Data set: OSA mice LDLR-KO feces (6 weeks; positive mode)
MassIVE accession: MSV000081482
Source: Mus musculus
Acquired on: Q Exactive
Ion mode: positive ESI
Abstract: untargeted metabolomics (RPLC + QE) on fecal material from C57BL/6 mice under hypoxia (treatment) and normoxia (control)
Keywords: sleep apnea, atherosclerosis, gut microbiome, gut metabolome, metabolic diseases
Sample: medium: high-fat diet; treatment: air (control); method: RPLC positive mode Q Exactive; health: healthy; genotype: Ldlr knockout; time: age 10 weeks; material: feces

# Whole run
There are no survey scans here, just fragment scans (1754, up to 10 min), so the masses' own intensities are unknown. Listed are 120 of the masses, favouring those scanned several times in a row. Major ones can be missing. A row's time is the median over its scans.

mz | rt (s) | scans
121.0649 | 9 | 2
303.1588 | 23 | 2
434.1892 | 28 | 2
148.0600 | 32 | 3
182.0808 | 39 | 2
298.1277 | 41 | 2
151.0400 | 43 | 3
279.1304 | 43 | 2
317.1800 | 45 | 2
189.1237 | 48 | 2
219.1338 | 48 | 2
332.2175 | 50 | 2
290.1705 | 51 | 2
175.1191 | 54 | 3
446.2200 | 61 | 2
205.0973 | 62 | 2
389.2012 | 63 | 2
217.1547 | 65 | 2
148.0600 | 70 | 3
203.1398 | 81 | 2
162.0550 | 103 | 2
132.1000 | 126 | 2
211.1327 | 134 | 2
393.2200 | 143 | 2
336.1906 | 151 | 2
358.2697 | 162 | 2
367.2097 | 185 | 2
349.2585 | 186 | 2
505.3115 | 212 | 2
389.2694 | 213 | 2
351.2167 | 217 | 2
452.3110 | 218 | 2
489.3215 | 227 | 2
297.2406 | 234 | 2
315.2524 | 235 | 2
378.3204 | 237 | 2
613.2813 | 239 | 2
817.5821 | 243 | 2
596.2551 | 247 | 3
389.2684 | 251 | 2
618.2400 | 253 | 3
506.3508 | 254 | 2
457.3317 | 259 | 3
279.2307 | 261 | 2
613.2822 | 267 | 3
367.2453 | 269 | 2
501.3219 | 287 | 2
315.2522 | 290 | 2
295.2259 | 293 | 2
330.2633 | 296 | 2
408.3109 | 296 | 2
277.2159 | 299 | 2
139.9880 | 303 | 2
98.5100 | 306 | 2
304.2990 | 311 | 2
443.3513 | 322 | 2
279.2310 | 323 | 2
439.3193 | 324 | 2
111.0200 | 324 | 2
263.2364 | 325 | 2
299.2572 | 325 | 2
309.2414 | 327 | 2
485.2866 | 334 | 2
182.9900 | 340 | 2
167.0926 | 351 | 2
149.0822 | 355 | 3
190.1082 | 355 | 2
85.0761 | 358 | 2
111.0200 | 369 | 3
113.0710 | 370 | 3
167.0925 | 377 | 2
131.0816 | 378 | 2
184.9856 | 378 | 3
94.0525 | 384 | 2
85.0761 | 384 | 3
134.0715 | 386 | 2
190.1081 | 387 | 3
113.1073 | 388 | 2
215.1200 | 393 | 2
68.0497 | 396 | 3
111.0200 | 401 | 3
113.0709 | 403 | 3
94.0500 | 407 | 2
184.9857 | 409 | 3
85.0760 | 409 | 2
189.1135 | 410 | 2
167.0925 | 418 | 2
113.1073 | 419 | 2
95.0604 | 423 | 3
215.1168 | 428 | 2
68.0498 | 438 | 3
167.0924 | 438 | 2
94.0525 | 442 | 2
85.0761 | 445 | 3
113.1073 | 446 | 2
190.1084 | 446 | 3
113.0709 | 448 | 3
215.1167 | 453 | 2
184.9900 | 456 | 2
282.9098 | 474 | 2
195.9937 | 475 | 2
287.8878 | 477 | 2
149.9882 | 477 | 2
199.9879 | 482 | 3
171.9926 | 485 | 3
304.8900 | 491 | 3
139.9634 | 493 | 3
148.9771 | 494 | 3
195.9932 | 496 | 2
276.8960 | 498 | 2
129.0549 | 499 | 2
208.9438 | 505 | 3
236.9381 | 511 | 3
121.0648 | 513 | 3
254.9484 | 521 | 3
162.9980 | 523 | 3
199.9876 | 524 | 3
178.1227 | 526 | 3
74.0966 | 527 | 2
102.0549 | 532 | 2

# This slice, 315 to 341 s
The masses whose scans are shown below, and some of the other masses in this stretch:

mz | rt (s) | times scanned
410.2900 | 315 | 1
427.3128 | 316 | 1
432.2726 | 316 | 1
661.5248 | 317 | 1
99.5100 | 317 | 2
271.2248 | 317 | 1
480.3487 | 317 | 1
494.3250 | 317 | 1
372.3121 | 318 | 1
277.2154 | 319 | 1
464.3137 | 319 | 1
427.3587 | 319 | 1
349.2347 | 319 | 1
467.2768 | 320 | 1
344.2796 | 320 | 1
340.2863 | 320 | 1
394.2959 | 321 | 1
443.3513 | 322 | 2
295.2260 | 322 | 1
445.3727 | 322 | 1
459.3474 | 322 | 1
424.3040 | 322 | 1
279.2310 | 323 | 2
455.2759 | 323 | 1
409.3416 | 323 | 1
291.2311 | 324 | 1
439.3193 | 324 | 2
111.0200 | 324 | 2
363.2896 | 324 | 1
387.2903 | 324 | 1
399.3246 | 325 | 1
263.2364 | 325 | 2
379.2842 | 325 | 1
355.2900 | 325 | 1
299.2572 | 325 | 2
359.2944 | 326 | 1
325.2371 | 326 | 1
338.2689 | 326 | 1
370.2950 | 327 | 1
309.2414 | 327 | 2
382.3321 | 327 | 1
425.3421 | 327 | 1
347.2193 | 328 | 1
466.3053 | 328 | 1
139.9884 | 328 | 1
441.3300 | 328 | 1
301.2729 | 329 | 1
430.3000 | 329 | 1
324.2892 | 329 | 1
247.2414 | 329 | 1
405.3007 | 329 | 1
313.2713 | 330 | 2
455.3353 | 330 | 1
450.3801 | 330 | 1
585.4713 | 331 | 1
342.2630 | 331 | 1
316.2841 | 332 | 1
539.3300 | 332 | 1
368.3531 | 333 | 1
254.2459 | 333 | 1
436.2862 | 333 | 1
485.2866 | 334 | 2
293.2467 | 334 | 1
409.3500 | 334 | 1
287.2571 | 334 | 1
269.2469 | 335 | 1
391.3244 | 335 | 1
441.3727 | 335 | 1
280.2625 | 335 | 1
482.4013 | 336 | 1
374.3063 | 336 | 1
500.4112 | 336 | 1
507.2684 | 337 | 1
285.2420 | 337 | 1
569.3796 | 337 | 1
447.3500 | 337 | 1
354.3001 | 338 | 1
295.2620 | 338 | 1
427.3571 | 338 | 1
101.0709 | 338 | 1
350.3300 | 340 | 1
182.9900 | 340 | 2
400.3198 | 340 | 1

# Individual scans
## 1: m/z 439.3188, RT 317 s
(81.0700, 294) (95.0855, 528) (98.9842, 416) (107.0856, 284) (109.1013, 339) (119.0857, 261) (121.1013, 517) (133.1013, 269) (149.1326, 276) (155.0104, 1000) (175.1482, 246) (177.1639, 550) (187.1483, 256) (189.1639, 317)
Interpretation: The ion is C29H43O3+. A better scan would help confirm this. Confidence 0.97.
Fragment ions: 81.0700 C6H9+; 95.0855 C7H11+; 107.0856 C8H11+; 109.1013 C8H13+; 119.0857 C9H11+; 121.1013 C9H13+; 133.1013 C10H13+; 149.1326 C11H17+; 175.1482 C13H19+; 177.1639 C13H21+; 187.1483 C14H19+; 189.1639 C14H21+

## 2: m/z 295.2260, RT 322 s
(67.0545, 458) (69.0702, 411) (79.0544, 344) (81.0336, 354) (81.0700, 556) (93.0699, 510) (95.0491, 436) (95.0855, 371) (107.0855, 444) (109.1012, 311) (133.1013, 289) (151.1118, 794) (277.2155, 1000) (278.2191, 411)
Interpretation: C18H31O3+; most likely C18H30O3 as [M+H]+. No structure assigned. Confidence 0.99. Likely class: Fatty Acyls.
Fragment ions: 67.0545 C5H7+; 69.0702 C5H9+; 79.0544 C6H7+; 81.0336 C5H5O+; 81.0700 C6H9+; 93.0699 C7H9+; 95.0491 C6H7O+; 95.0855 C7H11+; 107.0855 C8H11+; 109.1012 C8H13+; 133.1013 C10H13+; 151.1118 C10H15O+; 277.2155 C18H29O2+ loss of H2O

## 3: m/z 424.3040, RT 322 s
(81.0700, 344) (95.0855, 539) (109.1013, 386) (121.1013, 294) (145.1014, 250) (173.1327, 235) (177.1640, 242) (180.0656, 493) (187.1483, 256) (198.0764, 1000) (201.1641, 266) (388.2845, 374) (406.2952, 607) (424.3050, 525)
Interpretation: Precursor loses H2O to 406.2952, 2 H2O to 388.2845. Fragments with one fitting formula: 173.1327 C13H17+, 145.1014 C11H13+, 121.1013 C9H13+, 109.1013 C8H13+, 95.0855 C7H11+, 81.0700 C6H9+.

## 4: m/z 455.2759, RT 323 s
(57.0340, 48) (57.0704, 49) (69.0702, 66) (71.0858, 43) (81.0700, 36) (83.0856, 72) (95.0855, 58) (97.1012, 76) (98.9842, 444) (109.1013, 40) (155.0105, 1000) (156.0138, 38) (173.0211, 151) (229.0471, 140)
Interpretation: The ion is C21H44O8P+. Confidence 0.98.
Fragment ions: 57.0340 C3H5O+; 57.0704 C4H9+; 69.0702 C5H9+; 71.0858 C5H11+; 83.0856 C6H11+; 95.0855 C7H11+; 97.1012 C7H13+; 98.9842 H4O4P+; 155.0105 C3H8O5P+; 173.0211 C3H10O6P+; 229.0471 C6H14O7P+

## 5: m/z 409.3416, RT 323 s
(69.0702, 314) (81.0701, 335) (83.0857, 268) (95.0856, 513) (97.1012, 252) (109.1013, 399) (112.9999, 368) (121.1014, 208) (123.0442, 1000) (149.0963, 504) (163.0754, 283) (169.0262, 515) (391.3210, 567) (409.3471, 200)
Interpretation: Fragments with one fitting formula: 121.1014 C9H13+, 109.1013 C8H13+, 97.1012 C7H13+, 95.0856 C7H11+, 83.0857 C6H11+, 81.0701 C6H9+, 69.0702 C5H9+.

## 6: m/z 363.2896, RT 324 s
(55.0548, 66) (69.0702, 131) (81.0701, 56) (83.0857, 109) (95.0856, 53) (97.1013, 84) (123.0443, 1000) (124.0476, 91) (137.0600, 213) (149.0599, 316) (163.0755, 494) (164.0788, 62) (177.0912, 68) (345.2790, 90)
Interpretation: The ion is C23H39O3+. Confidence 0.99.
Fragment ions: 55.0548 C4H7+; 69.0702 C5H9+; 81.0701 C6H9+; 83.0857 C6H11+; 95.0856 C7H11+; 97.1013 C7H13+; 123.0443 C7H7O2+; 137.0600 C8H9O2+; 149.0599 C9H9O2+; 163.0755 C10H11O2+; 177.0912 C11H13O2+; 345.2790 C23H37O2+ loss of H2O

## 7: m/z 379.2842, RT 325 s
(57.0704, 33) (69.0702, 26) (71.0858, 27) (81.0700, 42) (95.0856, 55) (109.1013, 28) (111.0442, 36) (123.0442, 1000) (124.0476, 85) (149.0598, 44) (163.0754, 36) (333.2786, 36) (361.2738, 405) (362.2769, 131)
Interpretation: The ion is C23H39O4+. Confidence 0.93.
Fragment ions: 81.0700 C6H9+; 95.0856 C7H11+; 123.0442 C7H7O2+; 149.0598 C9H9O2+; 361.2738 C23H37O3+ loss of H2O

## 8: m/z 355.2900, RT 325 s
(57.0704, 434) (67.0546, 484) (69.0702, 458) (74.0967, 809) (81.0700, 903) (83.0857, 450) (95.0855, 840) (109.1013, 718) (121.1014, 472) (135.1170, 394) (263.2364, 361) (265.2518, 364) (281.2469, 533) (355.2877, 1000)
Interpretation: Fragments with one fitting formula: 135.1170 C10H15+, 121.1014 C9H13+, 109.1013 C8H13+, 95.0855 C7H11+, 83.0857 C6H11+, 81.0700 C6H9+, 74.0967 C4H12N+, 69.0702 C5H9+, 67.0546 C5H7+, 57.0704 C4H9+.

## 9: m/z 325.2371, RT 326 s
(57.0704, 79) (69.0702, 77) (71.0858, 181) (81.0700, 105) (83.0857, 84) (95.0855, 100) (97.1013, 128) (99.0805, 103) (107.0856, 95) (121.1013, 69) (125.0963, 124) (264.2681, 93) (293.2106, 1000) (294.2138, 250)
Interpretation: The ion is C19H33O4+. Another ion of the same compound would help confirm this. Confidence 0.95.
Fragment ions: 57.0704 C4H9+; 69.0702 C5H9+; 71.0858 C5H11+; 81.0700 C6H9+; 83.0857 C6H11+; 95.0855 C7H11+; 97.1013 C7H13+; 99.0805 C6H11O+; 107.0856 C8H11+; 121.1013 C9H13+; 125.0963 C8H13O+; 293.2106 C18H29O3+ loss of CH4O

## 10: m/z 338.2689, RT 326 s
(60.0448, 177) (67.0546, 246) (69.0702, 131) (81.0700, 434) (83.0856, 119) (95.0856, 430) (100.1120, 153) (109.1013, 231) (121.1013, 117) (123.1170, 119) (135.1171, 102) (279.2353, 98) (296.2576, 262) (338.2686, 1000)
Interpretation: The ion is C20H36NO3+. Confidence 1.00.
Fragment ions: 60.0448 C2H6NO+; 67.0546 C5H7+; 69.0702 C5H9+; 81.0700 C6H9+; 83.0856 C6H11+; 95.0856 C7H11+; 100.1120 C6H14N+; 109.1013 C8H13+; 121.1013 C9H13+; 123.1170 C9H15+; 135.1171 C10H15+; 296.2576 C18H34NO2+ loss of C2H2O; 338.2686 C20H36NO3+ (precursor)

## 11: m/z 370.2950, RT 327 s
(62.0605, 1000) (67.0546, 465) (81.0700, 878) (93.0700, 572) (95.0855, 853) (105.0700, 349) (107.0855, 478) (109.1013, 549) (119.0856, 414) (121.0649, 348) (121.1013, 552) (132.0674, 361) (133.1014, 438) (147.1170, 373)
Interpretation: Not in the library, but it fragments like Ala-C16:0 (CCCCCCCCCCCCCCCC(=O)NC(C)C(=O)O) offset by +42.0106 = +C2H2O. Ion C21H40NO4+, neutral C21H39NO4. The scaffold is a hypothesis.
Fragment ions: 62.0605 C2H8NO+; 67.0546 C5H7+; 81.0700 C6H9+; 93.0700 C7H9+; 95.0855 C7H11+; 105.0700 C8H9+; 107.0855 C8H11+; 109.1013 C8H13+; 119.0856 C9H11+; 121.0649 C8H9O+; 121.1013 C9H13+; 133.1014 C10H13+; 147.1170 C11H15+

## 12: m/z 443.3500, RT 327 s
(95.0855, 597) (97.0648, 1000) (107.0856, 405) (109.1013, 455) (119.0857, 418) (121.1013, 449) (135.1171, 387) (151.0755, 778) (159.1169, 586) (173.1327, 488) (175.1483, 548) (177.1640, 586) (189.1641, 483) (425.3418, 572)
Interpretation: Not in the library, but it fragments like 22-Hydoxy-2-hopen-1-one (CC(C)(O)C1CCC2(C)C1CCC1(C)C2CCC2C3(C)C(=O)C=CC(C)(C)C3CCC21C) offset by +1.9793 = +O -CH2. Likely C29H46O3, observed as [M+H]+. The link is tentative.
Fragment ions: 95.0855 C7H11+; 97.0648 C6H9O+; 107.0856 C8H11+; 109.1013 C8H13+; 119.0857 C9H11+; 121.1013 C9H13+; 135.1171 C10H15+; 151.0755 C9H11O2+; 159.1169 C12H15+; 173.1327 C13H17+; 175.1483 C13H19+; 177.1640 C13H21+; 189.1641 C14H21+; 425.3418 C29H45O2+ loss of H2O

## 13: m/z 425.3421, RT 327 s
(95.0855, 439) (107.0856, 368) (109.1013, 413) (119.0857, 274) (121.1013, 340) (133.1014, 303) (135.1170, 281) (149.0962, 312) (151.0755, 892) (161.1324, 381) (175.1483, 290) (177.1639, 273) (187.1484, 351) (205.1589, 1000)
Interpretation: The ion is C29H45O2+. Confidence 1.00.
Chance of each structure for C29H44O2 [M+H]+: 0.11 CC1(C)CCC2=C(C1)C1CCC3C4(C)CCC(=O)C(C)(C)C4CCC3(C)C1(C)CC2=O (in silico); 0.09 alpha-Tocotrienol, CC(C)=CCCC(C)=CCCC(C)=CCCC1(C)CCc2c(C)c(O)c(C)c(C)c2O1; 0.80 not listed
Fragment ions: 95.0855 C7H11+; 107.0856 C8H11+; 109.1013 C8H13+; 119.0857 C9H11+; 121.1013 C9H13+; 133.1014 C10H13+; 135.1170 C10H15+; 149.0962 C10H13O+; 151.0755 C9H11O2+; 161.1324 C12H17+; 175.1483 C13H19+; 177.1639 C13H21+; 187.1484 C14H19+; 205.1589 C14H21O+

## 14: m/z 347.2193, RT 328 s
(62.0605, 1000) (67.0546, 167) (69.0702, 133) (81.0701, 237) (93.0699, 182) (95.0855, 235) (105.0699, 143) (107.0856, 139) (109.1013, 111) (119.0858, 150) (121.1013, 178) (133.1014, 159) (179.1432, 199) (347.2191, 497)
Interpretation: Tentative composition C19H32NaO4+. Another ion of the same compound would help confirm this. Confidence 0.77.
Fragment ions: 67.0546 C5H7+; 69.0702 C5H9+; 81.0701 C6H9+; 93.0699 C7H9+; 95.0855 C7H11+; 105.0699 C8H9+; 107.0856 C8H11+; 109.1013 C8H13+; 119.0858 C9H11+; 121.1013 C9H13+; 133.1014 C10H13+; 179.1432 C12H19O+; 347.2191 C19H32NaO4+ (precursor)

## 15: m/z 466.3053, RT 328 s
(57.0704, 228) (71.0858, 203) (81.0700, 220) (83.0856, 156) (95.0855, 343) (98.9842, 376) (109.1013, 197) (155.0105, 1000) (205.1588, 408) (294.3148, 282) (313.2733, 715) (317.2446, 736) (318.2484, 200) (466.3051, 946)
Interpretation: Fragments with one fitting formula: 109.1013 C8H13+, 95.0855 C7H11+, 83.0856 C6H11+, 81.0700 C6H9+, 71.0858 C5H11+, 57.0704 C4H9+.

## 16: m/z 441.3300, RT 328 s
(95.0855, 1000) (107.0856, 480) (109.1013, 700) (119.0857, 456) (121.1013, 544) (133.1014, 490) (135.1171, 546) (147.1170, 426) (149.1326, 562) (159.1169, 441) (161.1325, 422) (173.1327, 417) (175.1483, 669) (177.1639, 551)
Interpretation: Fragments with one fitting formula: 173.1327 C13H17+, 161.1325 C12H17+, 159.1169 C12H15+, 149.1326 C11H17+, 147.1170 C11H15+, 135.1171 C10H15+, 133.1014 C10H13+, 121.1013 C9H13+, 119.0857 C9H11+, 109.1013 C8H13+, 107.0856 C8H11+, 95.0855 C7H11+. Formula candidates: C24H45N2O5+, score 0.13.

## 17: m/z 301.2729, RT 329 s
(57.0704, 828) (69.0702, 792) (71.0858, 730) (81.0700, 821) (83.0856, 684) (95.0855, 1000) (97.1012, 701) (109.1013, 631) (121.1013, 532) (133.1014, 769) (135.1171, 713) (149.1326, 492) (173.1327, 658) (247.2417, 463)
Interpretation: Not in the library, but it fragments like FA 18:2;O offset by +4.0313 = +H4. Formula C18H36O3, [M+H]+. Probably four more hydrogens; the site is not known. The scaffold is a hypothesis.
Fragment ions: 57.0704 C4H9+; 69.0702 C5H9+; 71.0858 C5H11+; 81.0700 C6H9+; 83.0856 C6H11+; 95.0855 C7H11+; 97.1012 C7H13+; 109.1013 C8H13+; 121.1013 C9H13+; 133.1014 C10H13+; 135.1171 C10H15+; 149.1326 C11H17+; 247.2417 C18H31+ loss of 3 H2O

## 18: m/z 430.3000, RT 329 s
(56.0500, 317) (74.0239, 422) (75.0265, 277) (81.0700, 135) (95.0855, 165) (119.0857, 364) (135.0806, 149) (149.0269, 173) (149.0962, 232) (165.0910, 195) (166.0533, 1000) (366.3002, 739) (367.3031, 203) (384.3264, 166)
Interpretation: C23H44NO4S+; most likely C23H43NO4S as [M+H]+. No structure assigned. Confidence 0.95. Likely class: Carboxylic acids and derivatives.
Fragment ions: 56.0500 C3H6N+; 74.0239 C2H4NO2+; 75.0265 C3H7S+; 81.0700 C6H9+; 95.0855 C7H11+; 119.0857 C9H11+; 135.0806 C9H11O+; 149.0269 C5H9O3S+; 149.0962 C10H13O+; 165.0910 C10H13O2+; 166.0533 C5H12NO3S+; 366.3002 C22H40NO3+ loss of CH4OS

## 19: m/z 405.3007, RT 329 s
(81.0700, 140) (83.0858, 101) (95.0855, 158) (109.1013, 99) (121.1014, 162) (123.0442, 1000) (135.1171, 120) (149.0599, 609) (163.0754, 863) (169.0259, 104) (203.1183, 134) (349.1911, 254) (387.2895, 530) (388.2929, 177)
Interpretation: The ion is C25H41O4+. Confidence 0.99. Likely class: Fatty Acyls.
Fragment ions: 81.0700 C6H9+; 83.0858 C6H11+; 95.0855 C7H11+; 109.1013 C8H13+; 121.1014 C9H13+; 123.0442 C7H7O2+; 135.1171 C10H15+; 149.0599 C9H9O2+; 163.0754 C10H11O2+; 387.2895 C25H39O3+ loss of H2O

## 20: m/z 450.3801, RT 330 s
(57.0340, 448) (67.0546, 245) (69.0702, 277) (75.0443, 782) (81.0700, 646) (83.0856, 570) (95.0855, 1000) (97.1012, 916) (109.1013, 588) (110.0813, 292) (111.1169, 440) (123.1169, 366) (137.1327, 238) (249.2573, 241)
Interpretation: C24H52NO6+; most likely C24H48O6 as [M+NH4]+. No structure assigned. Confidence 0.96.
Fragment ions: 57.0340 C3H5O+; 67.0546 C5H7+; 69.0702 C5H9+; 75.0443 C3H7O2+; 81.0700 C6H9+; 83.0856 C6H11+; 95.0855 C7H11+; 97.1012 C7H13+; 109.1013 C8H13+; 111.1169 C8H15+; 123.1169 C9H15+; 137.1327 C10H17+

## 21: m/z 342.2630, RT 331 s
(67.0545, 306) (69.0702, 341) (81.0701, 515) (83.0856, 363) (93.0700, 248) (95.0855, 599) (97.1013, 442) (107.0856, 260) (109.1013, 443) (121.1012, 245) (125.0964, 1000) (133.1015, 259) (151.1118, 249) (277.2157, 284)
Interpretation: C19H36NO4+; most likely C19H32O4 as [M+NH4]+. No structure assigned. Confidence 0.94.
Chance of each structure for C19H32O4 [M+NH4]+: 0.06 methyl 9-oxo-11-(3-pentyloxiran-2-ylidene)undecanoate, CCCCCC1OC1=CCC(=O)CCCCCCCC(=O)OC; 0.94 not listed
Fragment ions: 67.0545 C5H7+; 69.0702 C5H9+; 81.0701 C6H9+; 83.0856 C6H11+; 93.0700 C7H9+; 95.0855 C7H11+; 97.1013 C7H13+; 107.0856 C8H11+; 109.1013 C8H13+; 121.1012 C9H13+; 125.0964 C8H13O+; 133.1015 C10H13+; 151.1118 C10H15O+; 277.2157 C18H29O2+

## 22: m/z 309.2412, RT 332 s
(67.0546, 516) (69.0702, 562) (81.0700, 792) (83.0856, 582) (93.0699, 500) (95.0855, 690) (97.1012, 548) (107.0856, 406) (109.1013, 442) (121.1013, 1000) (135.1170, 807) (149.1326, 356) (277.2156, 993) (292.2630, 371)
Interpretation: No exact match. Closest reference: FA 18:1;O methyl ester ([M+H-H2O]+ 295.2632), shifted by +13.9793 (+O -H2). Ion formula C19H33O3+. Reads as CH2 oxidized to a carbonyl. The link is tentative.
Fragment ions: 67.0546 C5H7+; 69.0702 C5H9+; 81.0700 C6H9+; 83.0856 C6H11+; 93.0699 C7H9+; 95.0855 C7H11+; 97.1012 C7H13+; 107.0856 C8H11+; 109.1013 C8H13+; 121.1013 C9H13+; 135.1170 C10H15+; 149.1326 C11H17+; 277.2156 C18H29O2+ loss of CH4O

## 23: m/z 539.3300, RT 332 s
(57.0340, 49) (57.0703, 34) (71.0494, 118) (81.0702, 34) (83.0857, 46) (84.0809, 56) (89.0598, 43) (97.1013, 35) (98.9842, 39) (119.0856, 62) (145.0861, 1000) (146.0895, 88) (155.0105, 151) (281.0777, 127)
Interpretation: Tentative composition C26H52O9P+.
Fragment ions: 57.0340 C3H5O+; 71.0494 C4H7O+; 83.0857 C6H11+; 89.0598 C4H9O2+; 119.0856 C9H11+; 145.0861 C7H13O3+; 155.0105 C3H8O5P+; 281.0777 C10H18O7P+

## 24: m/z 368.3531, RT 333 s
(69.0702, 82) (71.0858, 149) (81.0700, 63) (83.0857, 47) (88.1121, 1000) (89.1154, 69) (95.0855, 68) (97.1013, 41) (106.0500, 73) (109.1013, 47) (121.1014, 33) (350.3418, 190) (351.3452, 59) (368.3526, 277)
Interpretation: C23H46NO2+; most likely C23H45NO2 as [M+H]+. No structure assigned. Confidence 0.90.
Fragment ions: 69.0702 C5H9+; 71.0858 C5H11+; 81.0700 C6H9+; 83.0857 C6H11+; 88.1121 C5H14N+; 95.0855 C7H11+; 97.1013 C7H13+; 109.1013 C8H13+; 350.3418 C23H44NO+ loss of H2O; 368.3526 C23H46NO2+ (precursor)

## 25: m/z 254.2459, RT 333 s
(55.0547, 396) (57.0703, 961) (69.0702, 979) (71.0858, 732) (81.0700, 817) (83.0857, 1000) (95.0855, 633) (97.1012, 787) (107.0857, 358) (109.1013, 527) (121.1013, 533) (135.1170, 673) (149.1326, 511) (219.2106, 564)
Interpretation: Precursor loses H2O + NH3 to 219.2106. Fragments with one fitting formula: 109.1013 C8H13+, 97.1012 C7H13+, 95.0855 C7H11+, 83.0857 C6H11+, 81.0700 C6H9+, 71.0858 C5H11+, 69.0702 C5H9+. Formula candidates: C16H32NO+, score 0.44.

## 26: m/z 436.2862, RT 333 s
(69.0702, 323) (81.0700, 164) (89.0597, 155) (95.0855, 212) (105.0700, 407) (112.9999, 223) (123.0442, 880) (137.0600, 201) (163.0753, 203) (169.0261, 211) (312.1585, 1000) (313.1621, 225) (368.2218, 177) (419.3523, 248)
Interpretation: C28H38NO3+; most likely C28H37NO3 as [M+H]+. No structure assigned. A better scan would help confirm this. Confidence 0.73.
Fragment ions: 69.0702 C5H9+; 81.0700 C6H9+; 95.0855 C7H11+; 105.0700 C8H9+; 123.0442 C7H7O2+; 137.0600 C8H9O2+; 163.0753 C10H11O2+; 312.1585 C19H22NO3+; 368.2218 C23H30NO3+ loss of C5H8

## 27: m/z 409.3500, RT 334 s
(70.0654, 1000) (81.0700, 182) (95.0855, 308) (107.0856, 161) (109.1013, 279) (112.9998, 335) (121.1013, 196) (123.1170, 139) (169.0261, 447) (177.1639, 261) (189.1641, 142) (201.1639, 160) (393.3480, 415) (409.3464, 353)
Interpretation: Fragments with one fitting formula: 123.1170 C9H15+, 121.1013 C9H13+, 109.1013 C8H13+, 107.0856 C8H11+, 95.0855 C7H11+, 81.0700 C6H9+, 70.0654 C4H8N+.

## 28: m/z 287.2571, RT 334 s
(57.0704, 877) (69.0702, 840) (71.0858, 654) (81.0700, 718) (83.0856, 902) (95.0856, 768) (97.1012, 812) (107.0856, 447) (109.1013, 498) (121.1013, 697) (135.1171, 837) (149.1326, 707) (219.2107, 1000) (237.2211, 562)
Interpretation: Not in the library, but it fragments like 16-hydroxypalmitic acid (O=C(O)CCCCCCCCCCCCCCCO) offset by +14.0157 = +CH2. Formula C17H34O3, [M+H]+. Likely change: one more CH2 (methylated form or homolog).
Fragment ions: 57.0704 C4H9+; 69.0702 C5H9+; 71.0858 C5H11+; 81.0700 C6H9+; 83.0856 C6H11+; 95.0856 C7H11+; 97.1012 C7H13+; 107.0856 C8H11+; 109.1013 C8H13+; 121.1013 C9H13+; 135.1171 C10H15+; 149.1326 C11H17+; 219.2107 C16H27+; 237.2211 C16H29O+

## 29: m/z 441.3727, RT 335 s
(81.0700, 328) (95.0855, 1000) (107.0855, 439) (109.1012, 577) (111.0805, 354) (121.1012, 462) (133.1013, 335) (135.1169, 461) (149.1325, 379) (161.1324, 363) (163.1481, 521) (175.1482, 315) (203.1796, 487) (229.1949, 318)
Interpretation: The ion is C30H49O2+. Confidence 1.00. Likely class: Prenol lipids.
Fragment ions: 81.0700 C6H9+; 95.0855 C7H11+; 107.0855 C8H11+; 109.1012 C8H13+; 111.0805 C7H11O+; 121.1012 C9H13+; 133.1013 C10H13+; 135.1169 C10H15+; 149.1325 C11H17+; 161.1324 C12H17+; 163.1481 C12H19+; 175.1482 C13H19+; 203.1796 C15H23+; 229.1949 C17H25+

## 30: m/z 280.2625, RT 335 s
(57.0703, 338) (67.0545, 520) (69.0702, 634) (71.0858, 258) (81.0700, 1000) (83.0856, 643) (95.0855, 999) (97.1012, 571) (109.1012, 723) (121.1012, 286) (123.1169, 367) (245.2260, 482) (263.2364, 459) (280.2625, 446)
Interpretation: The ion is C18H34NO+. Confidence 1.00. Likely class: Fatty Acyls.
Fragment ions: 57.0703 C4H9+; 67.0545 C5H7+; 69.0702 C5H9+; 71.0858 C5H11+; 81.0700 C6H9+; 83.0856 C6H11+; 95.0855 C7H11+; 97.1012 C7H13+; 109.1012 C8H13+; 121.1012 C9H13+; 123.1169 C9H15+; 245.2260 C18H29+ loss of H2O + NH3; 263.2364 C18H31O+ loss of NH3; 280.2625 C18H34NO+ (precursor)

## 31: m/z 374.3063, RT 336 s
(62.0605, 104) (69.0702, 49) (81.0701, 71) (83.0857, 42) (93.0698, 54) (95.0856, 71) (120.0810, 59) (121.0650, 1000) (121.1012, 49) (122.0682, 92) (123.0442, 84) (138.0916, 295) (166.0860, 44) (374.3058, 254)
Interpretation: The ion is C24H40NO2+. Confidence 1.00. Likely class: Phenols.
Fragment ions: 62.0605 C2H8NO+; 69.0702 C5H9+; 81.0701 C6H9+; 83.0857 C6H11+; 93.0698 C7H9+; 95.0856 C7H11+; 120.0810 C8H10N+; 121.0650 C8H9O+; 121.1012 C9H13+; 123.0442 C7H7O2+; 138.0916 C8H12NO+; 166.0860 C9H12NO2+; 374.3058 C24H40NO2+ (precursor)

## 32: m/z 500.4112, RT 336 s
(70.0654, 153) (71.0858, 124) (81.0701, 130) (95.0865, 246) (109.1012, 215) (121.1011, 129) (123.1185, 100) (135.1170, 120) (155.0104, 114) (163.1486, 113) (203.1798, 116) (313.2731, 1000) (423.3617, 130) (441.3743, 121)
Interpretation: Tentative composition C32H54NO3+. Confidence 0.55.
Fragment ions: 70.0654 C4H8N+; 71.0858 C5H11+; 81.0701 C6H9+; 95.0865 C7H11+; 109.1012 C8H13+; 121.1011 C9H13+; 135.1170 C10H15+; 163.1486 C12H19+; 203.1798 C15H23+; 313.2731 C19H37O3+; 423.3617 C30H47O+ loss of C2H7NO2; 441.3743 C30H49O2+ loss of C2H5NO

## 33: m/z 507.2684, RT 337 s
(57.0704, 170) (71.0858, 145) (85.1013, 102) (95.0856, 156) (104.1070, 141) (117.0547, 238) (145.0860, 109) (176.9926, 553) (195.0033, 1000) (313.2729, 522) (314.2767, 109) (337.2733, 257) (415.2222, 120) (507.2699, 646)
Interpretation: Fragments with one fitting formula: 117.0547 C5H9O3+, 104.1070 C5H14NO+, 95.0856 C7H11+, 85.1013 C6H13+, 71.0858 C5H11+, 57.0704 C4H9+.

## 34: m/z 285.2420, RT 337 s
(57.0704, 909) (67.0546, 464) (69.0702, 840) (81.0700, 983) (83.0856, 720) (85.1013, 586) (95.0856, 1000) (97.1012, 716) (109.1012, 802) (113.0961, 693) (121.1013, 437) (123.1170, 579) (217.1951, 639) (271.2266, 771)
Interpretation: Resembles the [M+H]+ spectrum of Methyl 12-hydroxyoctadecanoate (CCCCCCC(O)CCCCCCCCCCC(=O)OC, m/z 315.2894); the precursor differs by -C2H6. That gives C17H32O3 ([M+H]+). The scaffold is a hypothesis.
Fragment ions: 57.0704 C4H9+; 67.0546 C5H7+; 69.0702 C5H9+; 81.0700 C6H9+; 83.0856 C6H11+; 85.1013 C6H13+; 95.0856 C7H11+; 97.1012 C7H13+; 109.1012 C8H13+; 121.1013 C9H13+; 123.1170 C9H15+; 217.1951 C16H25+

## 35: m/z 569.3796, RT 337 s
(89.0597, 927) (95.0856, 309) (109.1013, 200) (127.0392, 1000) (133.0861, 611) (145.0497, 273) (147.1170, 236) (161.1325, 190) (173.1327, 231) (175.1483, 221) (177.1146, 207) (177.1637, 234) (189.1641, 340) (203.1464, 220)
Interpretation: Tentative composition C35H53O6+. Confidence 0.74.
Fragment ions: 95.0856 C7H11+; 109.1013 C8H13+; 127.0392 C6H7O3+; 145.0497 C6H9O4+; 147.1170 C11H15+; 161.1325 C12H17+; 173.1327 C13H17+; 175.1483 C13H19+; 177.1637 C13H21+; 189.1641 C14H21+

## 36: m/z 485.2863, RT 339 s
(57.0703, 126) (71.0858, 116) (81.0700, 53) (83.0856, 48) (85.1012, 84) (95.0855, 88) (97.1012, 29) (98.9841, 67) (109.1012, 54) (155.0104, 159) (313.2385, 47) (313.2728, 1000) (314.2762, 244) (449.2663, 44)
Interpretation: C22H45O9P, [M+H]+: LPG 16:0 or an isomer (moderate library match).
Fragment ions: 109.1012 C8H13+; 155.0104 C3H8O5P+; 313.2728 C19H37O3+; 449.2663 C22H42O7P+ loss of 2 H2O

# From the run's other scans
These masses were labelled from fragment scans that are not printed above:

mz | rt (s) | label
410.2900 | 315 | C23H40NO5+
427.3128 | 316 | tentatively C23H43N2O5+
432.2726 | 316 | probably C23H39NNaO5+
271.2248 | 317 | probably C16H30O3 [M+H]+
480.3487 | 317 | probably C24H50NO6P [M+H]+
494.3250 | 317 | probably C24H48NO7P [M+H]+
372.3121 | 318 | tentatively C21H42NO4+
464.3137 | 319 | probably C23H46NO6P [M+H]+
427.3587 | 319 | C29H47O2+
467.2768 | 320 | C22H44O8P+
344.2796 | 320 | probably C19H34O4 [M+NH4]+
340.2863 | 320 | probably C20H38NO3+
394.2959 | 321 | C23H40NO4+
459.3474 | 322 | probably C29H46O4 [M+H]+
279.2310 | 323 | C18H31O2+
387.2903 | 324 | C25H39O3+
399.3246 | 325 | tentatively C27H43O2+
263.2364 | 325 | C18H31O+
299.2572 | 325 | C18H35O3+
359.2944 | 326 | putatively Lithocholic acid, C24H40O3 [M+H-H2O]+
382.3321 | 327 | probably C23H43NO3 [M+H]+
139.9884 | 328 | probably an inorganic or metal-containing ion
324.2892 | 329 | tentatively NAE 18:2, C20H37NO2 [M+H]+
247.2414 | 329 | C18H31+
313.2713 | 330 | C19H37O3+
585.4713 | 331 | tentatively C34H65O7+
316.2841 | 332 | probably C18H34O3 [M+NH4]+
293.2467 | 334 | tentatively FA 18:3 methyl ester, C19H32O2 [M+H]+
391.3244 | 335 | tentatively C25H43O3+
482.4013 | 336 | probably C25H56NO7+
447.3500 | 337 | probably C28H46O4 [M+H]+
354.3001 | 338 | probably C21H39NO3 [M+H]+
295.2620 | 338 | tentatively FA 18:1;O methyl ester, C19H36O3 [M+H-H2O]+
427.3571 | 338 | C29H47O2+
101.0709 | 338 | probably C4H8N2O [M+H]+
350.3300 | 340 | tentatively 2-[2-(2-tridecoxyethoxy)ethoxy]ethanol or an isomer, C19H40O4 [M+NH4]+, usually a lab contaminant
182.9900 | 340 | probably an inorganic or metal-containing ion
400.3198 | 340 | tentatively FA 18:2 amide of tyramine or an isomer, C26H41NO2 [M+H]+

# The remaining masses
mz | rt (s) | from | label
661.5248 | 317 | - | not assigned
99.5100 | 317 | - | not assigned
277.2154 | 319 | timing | probably [M+H-H2O]+ of the molecule that gives 295.2260 (C18H30O3)
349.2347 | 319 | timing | probably [M+Na]+ of the molecule that gives 344.2796 (C19H34O4)
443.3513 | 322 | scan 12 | probably C29H46O3 [M+H]+
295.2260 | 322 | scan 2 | probably C18H30O3 [M+H]+
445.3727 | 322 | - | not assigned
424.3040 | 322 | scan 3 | not assigned
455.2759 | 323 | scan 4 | C21H44O8P+
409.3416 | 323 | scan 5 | not assigned
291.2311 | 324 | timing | probably [M+H-2H2O]+ of the molecule that gives 344.2796 (C19H34O4)
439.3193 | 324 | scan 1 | probably C29H43O3+
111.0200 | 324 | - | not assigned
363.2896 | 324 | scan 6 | C23H39O3+
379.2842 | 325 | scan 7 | C23H39O4+
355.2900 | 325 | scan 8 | not assigned
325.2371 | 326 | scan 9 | probably C19H33O4+
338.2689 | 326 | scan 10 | C20H36NO3+
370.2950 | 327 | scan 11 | C21H40NO4+
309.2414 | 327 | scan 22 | C19H33O3+
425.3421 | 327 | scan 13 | C29H45O2+
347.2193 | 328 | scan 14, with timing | probably [M+Na]+ of the molecule that gives 342.2630 (C19H32O4)
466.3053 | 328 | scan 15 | not assigned
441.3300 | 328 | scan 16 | not assigned
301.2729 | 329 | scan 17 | probably C18H36O3 [M+H]+
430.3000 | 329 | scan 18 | probably C23H43NO4S [M+H]+
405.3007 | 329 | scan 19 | C25H41O4+
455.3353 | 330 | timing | probably [M+Na]+ of the molecule that gives 450.3801 (C24H48O6)
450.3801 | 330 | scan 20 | probably C24H48O6 [M+NH4]+
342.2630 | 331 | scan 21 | probably C19H32O4 [M+NH4]+
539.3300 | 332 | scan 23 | tentatively C26H52O9P+
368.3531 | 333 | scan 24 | probably C23H45NO2 [M+H]+
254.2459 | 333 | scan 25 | not assigned
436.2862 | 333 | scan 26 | probably C28H37NO3 [M+H]+
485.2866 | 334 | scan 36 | tentatively LPG 16:0 or an isomer, C22H45O9P [M+H]+
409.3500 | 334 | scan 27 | not assigned
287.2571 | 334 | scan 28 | probably C17H34O3 [M+H]+
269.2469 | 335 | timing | probably [M+H-H2O]+ of the molecule that gives 287.2571 (C17H34O3)
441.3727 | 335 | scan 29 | C30H49O2+
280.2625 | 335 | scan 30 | C18H34NO+
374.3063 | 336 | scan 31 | C24H40NO2+
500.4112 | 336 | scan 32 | tentatively C32H54NO3+
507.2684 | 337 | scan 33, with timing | probably [M+Na]+ of the molecule that gives 485.2866 (tentatively LPG 16:0 or an isomer)
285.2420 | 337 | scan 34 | probably C17H32O3 [M+H]+
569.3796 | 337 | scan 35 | tentatively C35H53O6+

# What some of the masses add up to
- At 320 s, 3 masses probably come from one molecule, C19H34O4: 344.2796 [M+NH4]+, 349.2347 [M+Na]+ and 291.2311 [M+H-2H2O]+.
- At 322 s, 2 masses probably come from one molecule, C18H30O3: 295.2260 [M+H]+ and 277.2154 [M+H-H2O]+.
- At 330 s, 2 masses probably come from one molecule, C24H48O6: 450.3801 [M+NH4]+ and 455.3353 [M+Na]+.
- At 331 s, 2 masses probably come from one molecule, C19H32O4: 342.2630 [M+NH4]+ and 347.2193 [M+Na]+.
- At 334 s, 2 masses probably come from one molecule, tentatively LPG 16:0 or an isomer (C22H45O9P): 485.2866 [M+H]+ and 507.2684 [M+Na]+.
- At 334 s, 2 masses probably come from one molecule, C17H34O3: 287.2571 [M+H]+ and 269.2469 [M+H-H2O]+.